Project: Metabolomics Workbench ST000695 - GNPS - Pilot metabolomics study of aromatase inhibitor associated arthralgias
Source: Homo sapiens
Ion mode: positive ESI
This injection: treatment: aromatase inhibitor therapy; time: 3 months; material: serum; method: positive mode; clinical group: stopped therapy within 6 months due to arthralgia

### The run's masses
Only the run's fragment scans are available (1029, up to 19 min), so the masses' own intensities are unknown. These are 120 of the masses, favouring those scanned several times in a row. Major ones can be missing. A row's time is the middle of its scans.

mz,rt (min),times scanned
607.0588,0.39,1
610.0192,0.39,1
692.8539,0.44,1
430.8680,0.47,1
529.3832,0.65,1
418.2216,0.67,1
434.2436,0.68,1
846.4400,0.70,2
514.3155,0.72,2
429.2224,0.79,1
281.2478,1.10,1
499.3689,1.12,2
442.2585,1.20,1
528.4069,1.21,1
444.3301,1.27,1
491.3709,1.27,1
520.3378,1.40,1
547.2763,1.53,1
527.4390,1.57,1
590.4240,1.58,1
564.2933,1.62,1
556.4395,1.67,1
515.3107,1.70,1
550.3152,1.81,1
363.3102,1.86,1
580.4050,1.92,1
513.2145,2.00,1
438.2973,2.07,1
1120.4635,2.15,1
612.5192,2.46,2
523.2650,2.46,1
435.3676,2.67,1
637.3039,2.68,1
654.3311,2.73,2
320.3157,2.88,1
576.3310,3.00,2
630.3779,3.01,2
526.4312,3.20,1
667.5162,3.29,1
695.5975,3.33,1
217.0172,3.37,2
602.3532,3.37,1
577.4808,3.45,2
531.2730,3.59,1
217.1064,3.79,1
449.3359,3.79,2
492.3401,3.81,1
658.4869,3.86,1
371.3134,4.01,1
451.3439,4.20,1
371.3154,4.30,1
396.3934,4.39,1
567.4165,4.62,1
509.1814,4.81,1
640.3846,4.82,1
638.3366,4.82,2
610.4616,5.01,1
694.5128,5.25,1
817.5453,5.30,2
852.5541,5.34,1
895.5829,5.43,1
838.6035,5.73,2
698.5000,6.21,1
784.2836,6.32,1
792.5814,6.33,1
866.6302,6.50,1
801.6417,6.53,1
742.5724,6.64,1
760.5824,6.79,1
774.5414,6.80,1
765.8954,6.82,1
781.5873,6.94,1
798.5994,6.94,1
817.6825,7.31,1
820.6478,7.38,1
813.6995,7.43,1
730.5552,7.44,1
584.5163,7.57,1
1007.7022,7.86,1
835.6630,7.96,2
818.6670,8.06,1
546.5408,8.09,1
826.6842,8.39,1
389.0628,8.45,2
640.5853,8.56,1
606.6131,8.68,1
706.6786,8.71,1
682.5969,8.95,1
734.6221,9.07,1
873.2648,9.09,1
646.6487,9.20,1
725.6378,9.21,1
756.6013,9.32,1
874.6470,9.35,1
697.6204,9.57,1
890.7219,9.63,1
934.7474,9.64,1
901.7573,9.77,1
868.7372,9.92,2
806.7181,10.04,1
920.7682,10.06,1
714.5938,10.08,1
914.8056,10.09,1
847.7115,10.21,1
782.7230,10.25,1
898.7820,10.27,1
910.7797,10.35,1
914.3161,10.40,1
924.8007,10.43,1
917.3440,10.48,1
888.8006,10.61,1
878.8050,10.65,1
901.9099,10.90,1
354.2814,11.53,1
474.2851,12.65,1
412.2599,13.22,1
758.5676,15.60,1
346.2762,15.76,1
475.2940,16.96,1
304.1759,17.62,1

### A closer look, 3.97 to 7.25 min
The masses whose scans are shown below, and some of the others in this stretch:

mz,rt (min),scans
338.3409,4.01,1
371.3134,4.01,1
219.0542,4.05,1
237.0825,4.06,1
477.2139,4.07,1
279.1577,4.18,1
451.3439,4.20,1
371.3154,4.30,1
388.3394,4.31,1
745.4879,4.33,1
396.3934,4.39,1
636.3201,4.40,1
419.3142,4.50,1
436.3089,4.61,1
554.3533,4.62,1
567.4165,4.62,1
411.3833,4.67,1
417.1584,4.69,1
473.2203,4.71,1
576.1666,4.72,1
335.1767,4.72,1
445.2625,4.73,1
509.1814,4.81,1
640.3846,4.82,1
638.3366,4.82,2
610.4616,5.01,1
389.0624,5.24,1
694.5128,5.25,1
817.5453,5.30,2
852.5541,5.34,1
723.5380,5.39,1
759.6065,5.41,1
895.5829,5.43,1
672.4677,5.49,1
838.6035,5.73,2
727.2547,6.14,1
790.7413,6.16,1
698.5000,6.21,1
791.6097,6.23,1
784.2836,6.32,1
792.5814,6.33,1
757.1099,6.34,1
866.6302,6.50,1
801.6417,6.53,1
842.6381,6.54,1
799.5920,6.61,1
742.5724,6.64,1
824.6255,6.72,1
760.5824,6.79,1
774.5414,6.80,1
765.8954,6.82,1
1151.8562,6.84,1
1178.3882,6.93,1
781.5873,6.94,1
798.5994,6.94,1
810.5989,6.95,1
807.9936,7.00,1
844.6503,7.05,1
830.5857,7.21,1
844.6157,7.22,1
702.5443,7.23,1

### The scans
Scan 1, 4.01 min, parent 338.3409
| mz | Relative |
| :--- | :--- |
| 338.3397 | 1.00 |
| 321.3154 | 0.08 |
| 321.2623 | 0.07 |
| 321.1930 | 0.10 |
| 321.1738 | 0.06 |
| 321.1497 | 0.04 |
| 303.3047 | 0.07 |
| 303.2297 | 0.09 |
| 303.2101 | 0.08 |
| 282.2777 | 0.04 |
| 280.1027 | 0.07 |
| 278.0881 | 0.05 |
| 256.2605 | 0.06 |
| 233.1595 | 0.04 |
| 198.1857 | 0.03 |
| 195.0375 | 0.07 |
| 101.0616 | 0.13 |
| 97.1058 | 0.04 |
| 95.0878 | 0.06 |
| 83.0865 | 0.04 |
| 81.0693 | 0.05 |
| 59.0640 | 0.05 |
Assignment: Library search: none. No confident formula. Losses from the precursor: NH3 to 321.3154, H2O + NH3 to 303.3047. Small ions: 83.0865 C6H11+.

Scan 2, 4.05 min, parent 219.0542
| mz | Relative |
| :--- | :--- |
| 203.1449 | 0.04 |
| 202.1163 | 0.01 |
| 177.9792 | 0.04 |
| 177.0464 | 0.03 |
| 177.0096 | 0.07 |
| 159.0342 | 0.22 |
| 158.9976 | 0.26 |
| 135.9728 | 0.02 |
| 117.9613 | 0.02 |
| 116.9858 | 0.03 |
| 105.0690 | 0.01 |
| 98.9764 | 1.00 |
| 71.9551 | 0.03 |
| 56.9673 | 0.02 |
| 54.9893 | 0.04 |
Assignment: Reads as metal adduct ion.

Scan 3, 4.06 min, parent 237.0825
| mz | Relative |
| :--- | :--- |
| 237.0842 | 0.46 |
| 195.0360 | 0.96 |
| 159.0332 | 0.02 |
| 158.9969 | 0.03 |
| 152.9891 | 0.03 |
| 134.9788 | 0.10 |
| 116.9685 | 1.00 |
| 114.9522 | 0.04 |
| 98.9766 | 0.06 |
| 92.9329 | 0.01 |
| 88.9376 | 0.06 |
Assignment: Reads as inorganic or metal-containing ion.

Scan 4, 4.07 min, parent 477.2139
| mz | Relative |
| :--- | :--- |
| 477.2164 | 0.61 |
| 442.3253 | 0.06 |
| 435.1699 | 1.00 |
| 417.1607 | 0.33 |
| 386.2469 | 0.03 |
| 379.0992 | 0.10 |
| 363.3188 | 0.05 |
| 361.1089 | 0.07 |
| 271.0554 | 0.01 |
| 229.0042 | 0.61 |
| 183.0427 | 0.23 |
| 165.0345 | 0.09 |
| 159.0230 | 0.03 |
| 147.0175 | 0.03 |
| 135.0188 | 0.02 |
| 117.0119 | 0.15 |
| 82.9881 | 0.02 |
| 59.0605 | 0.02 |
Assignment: Ion formula probably C22H39O7P2+.

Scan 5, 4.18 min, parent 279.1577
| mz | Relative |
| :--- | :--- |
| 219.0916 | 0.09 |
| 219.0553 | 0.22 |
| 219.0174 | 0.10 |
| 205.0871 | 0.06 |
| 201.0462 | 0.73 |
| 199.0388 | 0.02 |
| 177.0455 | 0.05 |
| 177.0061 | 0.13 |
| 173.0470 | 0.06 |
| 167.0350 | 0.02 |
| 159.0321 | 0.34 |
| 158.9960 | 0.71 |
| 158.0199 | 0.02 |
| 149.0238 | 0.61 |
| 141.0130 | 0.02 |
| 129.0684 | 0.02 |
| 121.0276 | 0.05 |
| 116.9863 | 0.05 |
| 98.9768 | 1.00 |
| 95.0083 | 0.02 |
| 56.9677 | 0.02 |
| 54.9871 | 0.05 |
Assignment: Ion formula probably C16H23O4+. May be an in-source fragment. Much of the strong signal is not assigned to this ion.

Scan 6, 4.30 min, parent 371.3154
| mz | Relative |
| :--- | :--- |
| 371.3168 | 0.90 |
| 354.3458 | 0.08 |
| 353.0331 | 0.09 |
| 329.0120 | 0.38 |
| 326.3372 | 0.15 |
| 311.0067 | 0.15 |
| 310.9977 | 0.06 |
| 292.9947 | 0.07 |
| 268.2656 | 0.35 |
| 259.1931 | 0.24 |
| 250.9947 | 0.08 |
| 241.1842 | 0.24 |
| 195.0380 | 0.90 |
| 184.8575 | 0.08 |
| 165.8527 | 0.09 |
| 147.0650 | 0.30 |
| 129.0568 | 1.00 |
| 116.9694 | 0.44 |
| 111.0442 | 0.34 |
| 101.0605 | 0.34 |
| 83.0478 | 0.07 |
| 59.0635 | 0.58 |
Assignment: Ion formula probably C22H43O4+. A better scan would help confirm this. Much of the strong signal is not assigned to this ion.

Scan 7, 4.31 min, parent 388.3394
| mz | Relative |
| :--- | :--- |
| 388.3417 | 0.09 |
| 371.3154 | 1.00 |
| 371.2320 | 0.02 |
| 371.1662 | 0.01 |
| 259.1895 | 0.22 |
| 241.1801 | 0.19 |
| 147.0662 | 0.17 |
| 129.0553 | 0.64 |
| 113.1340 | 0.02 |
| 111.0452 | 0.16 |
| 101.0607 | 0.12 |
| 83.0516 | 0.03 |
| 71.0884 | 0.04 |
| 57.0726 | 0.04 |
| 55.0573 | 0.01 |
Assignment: Likely Di(2-ethylhexyl) adipate, CCCCC(CC)COC(=O)CCCCC(=O)OCC(CC)CCCC (C22H42O4, [M+NH4]+). Class: Fatty Acyls.
Structure candidates for C22H42O4 [M+NH4]+, most likely first:
- 0.85 Di(2-ethylhexyl) adipate, CCCCC(CC)COC(=O)CCCCC(=O)OCC(CC)CCCC
- 0.07 Dioctyl adipate, CCCCCCCCOC(=O)CCCCC(=O)OCCCCCCCC
- 0.08 other

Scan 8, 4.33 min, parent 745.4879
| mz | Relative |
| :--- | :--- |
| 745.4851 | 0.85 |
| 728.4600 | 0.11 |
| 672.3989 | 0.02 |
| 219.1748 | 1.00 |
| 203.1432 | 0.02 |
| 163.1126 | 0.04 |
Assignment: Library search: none. Formula candidates: C35H75N2O10P2+ 0.25; C49H65N2O4+ 0.08.

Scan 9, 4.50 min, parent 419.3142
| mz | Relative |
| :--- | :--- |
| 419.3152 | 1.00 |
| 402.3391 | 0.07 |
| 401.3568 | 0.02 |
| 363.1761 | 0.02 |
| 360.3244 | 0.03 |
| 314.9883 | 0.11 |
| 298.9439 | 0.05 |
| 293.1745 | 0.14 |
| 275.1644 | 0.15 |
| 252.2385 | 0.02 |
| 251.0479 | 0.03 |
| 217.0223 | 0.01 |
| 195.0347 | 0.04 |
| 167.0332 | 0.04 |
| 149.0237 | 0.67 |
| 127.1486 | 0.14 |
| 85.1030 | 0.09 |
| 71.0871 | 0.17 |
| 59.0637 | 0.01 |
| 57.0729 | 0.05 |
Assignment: Ion C26H43O4+, likely [M+H]+ of C26H42O4; structure open. Class: Benzene and substituted derivatives. A better scan would help confirm this.
Structure candidates for C26H42O4 [M+H]+, most likely first:
- 0.10 Diisononyl phthalate, CC(C)CCCCCCOC(=O)c1ccccc1C(=O)OCCCCCCC(C)C
- 0.09 Bis(3,5,5-trimethylhexyl) phthalate, CC(CCOC(=O)c1ccccc1C(=O)OCCC(C)CC(C)(C)C)CC(C)(C)C
- 0.81 other

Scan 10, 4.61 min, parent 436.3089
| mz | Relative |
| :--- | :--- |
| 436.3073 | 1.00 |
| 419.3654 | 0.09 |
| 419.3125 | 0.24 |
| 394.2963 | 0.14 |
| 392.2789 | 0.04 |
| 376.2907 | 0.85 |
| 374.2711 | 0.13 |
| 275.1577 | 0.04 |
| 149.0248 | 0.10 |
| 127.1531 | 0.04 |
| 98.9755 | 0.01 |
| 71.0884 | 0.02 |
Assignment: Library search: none. Formula candidates: C22H46NO5S+ 0.10. Losses from the precursor: C2H4O2 to 376.2907.

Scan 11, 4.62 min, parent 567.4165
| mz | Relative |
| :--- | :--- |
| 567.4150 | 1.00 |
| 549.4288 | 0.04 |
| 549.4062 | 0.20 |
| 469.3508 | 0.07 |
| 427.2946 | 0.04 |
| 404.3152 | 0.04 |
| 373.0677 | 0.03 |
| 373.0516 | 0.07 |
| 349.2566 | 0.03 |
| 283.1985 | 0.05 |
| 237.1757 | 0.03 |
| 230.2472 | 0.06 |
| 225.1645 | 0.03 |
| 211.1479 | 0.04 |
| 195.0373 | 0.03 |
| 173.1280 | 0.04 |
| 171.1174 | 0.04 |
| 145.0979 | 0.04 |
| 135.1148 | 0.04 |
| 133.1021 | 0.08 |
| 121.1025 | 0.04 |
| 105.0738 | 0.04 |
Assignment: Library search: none. No confident formula. Losses from the precursor: H2O to 549.4062. Small ions: 171.1174 C13H15+, 133.1021 C10H13+, 121.1025 C9H13+.

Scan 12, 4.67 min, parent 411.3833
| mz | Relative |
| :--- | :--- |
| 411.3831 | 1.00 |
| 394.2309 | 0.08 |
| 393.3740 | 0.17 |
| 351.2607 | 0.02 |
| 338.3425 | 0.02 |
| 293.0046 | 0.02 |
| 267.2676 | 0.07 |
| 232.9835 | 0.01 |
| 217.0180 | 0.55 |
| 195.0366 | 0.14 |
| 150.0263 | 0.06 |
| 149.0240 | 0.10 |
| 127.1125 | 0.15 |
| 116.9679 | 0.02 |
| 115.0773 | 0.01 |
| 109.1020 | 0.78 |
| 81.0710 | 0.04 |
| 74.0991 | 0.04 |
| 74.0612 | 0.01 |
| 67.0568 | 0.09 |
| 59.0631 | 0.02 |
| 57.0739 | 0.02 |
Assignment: Ion formula probably C26H51O3+.

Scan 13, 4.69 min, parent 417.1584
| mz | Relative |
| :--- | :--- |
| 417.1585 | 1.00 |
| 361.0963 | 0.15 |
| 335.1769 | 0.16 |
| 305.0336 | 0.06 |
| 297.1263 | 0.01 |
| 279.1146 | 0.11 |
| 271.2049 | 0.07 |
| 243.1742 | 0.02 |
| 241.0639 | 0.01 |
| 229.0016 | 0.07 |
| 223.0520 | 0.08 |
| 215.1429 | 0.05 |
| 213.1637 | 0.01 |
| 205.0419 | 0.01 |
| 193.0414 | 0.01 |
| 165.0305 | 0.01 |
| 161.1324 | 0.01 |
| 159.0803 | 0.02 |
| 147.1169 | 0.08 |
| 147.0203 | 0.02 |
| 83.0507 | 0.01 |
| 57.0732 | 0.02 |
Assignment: [M+H]+ of C19H30O6P2; best candidate, uncertain: CC(C)(C)c1ccc(OP2OCC3(COP(O)OC3)CO2)c(C(C)(C)C)c1.
Structure candidates for C19H30O6P2 [M+H]+, most likely first:
- 0.53 CC(C)(C)c1ccc(OP2OCC3(COP(O)OC3)CO2)c(C(C)(C)C)c1
- 0.47 other

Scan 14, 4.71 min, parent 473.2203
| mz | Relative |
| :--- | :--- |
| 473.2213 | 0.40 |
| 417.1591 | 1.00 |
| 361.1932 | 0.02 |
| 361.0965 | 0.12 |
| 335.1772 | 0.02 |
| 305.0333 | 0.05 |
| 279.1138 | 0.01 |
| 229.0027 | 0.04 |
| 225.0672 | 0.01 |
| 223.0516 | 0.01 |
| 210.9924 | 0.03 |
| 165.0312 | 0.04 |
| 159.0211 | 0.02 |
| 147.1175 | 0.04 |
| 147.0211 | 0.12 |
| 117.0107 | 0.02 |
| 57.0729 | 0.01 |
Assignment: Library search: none. Formula candidates: C23H39O6P2+ 0.27. Losses from the precursor: C4H8 to 417.1591.

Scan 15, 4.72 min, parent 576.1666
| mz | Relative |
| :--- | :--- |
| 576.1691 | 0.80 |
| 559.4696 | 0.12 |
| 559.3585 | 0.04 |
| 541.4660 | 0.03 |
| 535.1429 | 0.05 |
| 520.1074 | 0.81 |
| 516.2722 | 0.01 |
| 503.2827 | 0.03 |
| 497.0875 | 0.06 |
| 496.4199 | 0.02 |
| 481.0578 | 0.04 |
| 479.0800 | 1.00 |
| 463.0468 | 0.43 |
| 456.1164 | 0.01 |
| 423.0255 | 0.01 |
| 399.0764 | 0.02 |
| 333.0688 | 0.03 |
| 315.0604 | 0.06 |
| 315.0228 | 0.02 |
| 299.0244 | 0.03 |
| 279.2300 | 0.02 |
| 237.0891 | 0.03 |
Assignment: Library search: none. Formula candidates: C25H31NNaO13+ 0.18. Losses from the precursor: C4H8 to 520.1074.

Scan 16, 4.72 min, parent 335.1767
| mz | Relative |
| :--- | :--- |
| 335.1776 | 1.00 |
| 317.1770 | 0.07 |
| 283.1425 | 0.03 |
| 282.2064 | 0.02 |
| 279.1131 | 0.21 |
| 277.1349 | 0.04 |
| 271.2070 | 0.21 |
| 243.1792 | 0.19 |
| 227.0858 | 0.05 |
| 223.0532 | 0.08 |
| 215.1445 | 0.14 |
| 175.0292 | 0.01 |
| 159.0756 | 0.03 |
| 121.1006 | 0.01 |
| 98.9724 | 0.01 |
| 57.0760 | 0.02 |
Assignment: Ion formula probably C19H28O3P+. May be an in-source fragment.

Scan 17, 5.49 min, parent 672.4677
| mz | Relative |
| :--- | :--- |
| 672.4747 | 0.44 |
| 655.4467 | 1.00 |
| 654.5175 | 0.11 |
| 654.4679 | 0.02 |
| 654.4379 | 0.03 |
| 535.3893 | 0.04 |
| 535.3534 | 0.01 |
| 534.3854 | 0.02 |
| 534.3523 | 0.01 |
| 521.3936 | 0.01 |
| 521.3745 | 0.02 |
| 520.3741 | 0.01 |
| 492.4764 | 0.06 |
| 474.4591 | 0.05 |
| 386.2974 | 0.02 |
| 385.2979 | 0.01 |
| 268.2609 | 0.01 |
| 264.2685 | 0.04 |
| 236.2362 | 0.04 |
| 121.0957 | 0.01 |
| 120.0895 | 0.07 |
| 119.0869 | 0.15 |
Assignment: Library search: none. No confident formula. Losses from the precursor: NH3 to 655.4467. Small ions: 119.0869 C9H11+.

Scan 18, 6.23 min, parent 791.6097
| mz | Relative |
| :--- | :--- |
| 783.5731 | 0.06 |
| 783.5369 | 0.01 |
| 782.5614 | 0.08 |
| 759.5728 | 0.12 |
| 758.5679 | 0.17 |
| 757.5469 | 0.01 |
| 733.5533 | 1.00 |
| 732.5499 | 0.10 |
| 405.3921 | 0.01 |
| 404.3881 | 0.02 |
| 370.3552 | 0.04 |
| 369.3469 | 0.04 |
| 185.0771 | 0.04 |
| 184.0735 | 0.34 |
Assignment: Ion formula probably C46H84N2O6P+.

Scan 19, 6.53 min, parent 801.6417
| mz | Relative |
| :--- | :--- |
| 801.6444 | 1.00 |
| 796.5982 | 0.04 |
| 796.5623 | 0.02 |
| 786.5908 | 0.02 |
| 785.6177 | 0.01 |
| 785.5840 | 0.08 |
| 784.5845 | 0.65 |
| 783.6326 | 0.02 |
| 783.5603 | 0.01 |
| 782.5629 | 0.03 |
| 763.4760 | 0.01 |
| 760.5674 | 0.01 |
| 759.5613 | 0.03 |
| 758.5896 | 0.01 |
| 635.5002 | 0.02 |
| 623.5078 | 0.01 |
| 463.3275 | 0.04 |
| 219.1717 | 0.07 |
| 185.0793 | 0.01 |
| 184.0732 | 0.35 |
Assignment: Ion formula probably C45H90N2O7P+.

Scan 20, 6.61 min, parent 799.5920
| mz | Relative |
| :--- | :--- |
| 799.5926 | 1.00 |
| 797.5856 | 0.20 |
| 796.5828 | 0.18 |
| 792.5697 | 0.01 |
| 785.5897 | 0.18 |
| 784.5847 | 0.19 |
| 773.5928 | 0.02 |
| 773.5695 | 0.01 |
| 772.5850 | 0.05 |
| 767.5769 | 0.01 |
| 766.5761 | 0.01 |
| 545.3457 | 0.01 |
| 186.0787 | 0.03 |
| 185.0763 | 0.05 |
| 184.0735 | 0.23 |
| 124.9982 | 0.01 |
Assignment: Ion formula probably C44H84N2O8P+. Another ion of the same compound would help confirm this.

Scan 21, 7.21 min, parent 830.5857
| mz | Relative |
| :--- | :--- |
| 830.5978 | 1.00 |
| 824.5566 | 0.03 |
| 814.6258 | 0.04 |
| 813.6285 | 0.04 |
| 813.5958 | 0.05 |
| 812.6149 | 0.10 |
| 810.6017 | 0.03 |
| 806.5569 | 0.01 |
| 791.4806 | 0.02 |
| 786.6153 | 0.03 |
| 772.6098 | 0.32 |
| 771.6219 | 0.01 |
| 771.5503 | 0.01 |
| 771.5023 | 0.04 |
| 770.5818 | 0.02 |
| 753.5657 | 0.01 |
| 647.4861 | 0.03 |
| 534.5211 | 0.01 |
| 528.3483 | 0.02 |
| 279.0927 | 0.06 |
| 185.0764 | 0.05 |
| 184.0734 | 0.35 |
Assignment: Ion formula probably C45H85NO10P+.

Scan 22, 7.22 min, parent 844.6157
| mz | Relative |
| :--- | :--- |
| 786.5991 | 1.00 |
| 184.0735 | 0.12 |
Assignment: A weak lead: PC O-40:5, C48H88NO7P, [M+Na]+. Another ion of the same compound would help confirm this.

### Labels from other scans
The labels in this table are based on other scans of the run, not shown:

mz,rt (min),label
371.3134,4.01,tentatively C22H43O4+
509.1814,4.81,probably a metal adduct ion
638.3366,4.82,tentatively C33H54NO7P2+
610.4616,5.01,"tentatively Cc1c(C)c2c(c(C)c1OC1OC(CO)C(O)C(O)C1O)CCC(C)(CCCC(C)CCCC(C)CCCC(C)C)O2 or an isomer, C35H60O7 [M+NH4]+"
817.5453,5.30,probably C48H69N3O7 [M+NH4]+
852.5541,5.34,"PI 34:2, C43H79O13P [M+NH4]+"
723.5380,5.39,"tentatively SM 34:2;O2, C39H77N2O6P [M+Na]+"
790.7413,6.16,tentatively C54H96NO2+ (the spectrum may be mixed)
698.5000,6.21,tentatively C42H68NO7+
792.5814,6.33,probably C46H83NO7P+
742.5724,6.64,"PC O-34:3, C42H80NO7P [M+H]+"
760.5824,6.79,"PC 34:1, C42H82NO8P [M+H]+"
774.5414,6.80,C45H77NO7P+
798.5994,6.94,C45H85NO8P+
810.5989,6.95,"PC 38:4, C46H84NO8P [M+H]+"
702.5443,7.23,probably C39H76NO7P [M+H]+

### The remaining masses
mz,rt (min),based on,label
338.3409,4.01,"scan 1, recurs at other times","unassigned (perhaps background, or a peak's tail)"
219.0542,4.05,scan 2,probably a metal adduct ion
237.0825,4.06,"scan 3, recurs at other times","probably an inorganic or metal-containing ion (perhaps background, or a peak's tail)"
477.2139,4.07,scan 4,tentatively C22H39O7P2+
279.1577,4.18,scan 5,tentatively C16H23O4+ (the spectrum may be mixed)
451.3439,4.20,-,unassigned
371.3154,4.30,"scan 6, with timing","probably [M+H]+ of the molecule that gives 388.3394 (likely Di(2-ethylhexyl) adipate), usually a lab contaminant"
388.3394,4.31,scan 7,"likely Di(2-ethylhexyl) adipate, C22H42O4 [M+NH4]+, usually a lab contaminant"
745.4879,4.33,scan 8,unassigned
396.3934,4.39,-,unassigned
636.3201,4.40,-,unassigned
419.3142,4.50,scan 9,probably C26H42O4 [M+H]+
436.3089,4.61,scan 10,unassigned
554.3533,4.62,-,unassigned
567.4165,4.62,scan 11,unassigned
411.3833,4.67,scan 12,tentatively C26H51O3+
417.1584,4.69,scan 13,"tentatively CC(C)(C)c1ccc(OP2OCC3(COP(O)OC3)CO2)c(C(C)(C)C)c1, C19H30O6P2 [M+H]+, usually a lab contaminant"
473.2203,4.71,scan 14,unassigned
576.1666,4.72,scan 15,unassigned
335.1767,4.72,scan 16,tentatively C19H28O3P+
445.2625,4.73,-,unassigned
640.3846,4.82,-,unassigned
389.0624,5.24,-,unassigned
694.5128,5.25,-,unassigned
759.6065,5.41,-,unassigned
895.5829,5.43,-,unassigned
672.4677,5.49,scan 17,unassigned
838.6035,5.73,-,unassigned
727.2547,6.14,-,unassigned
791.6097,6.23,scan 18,tentatively C46H84N2O6P+
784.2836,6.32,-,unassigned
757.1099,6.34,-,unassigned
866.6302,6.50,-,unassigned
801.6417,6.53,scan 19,tentatively C45H90N2O7P+
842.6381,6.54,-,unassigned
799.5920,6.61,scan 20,tentatively C44H84N2O8P+
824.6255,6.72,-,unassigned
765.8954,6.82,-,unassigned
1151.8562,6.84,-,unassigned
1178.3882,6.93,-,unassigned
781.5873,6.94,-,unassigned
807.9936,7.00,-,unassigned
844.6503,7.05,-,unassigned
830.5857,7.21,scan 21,tentatively C45H85NO10P+
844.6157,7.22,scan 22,"tentatively PC O-40:5, C48H88NO7P [M+Na]+"

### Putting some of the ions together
- At 4.31 min, 2 masses probably come from one molecule, likely Di(2-ethylhexyl) adipate (C22H42O4), usually a lab contaminant: 388.3394 [M+NH4]+ and 371.3154 [M+H]+.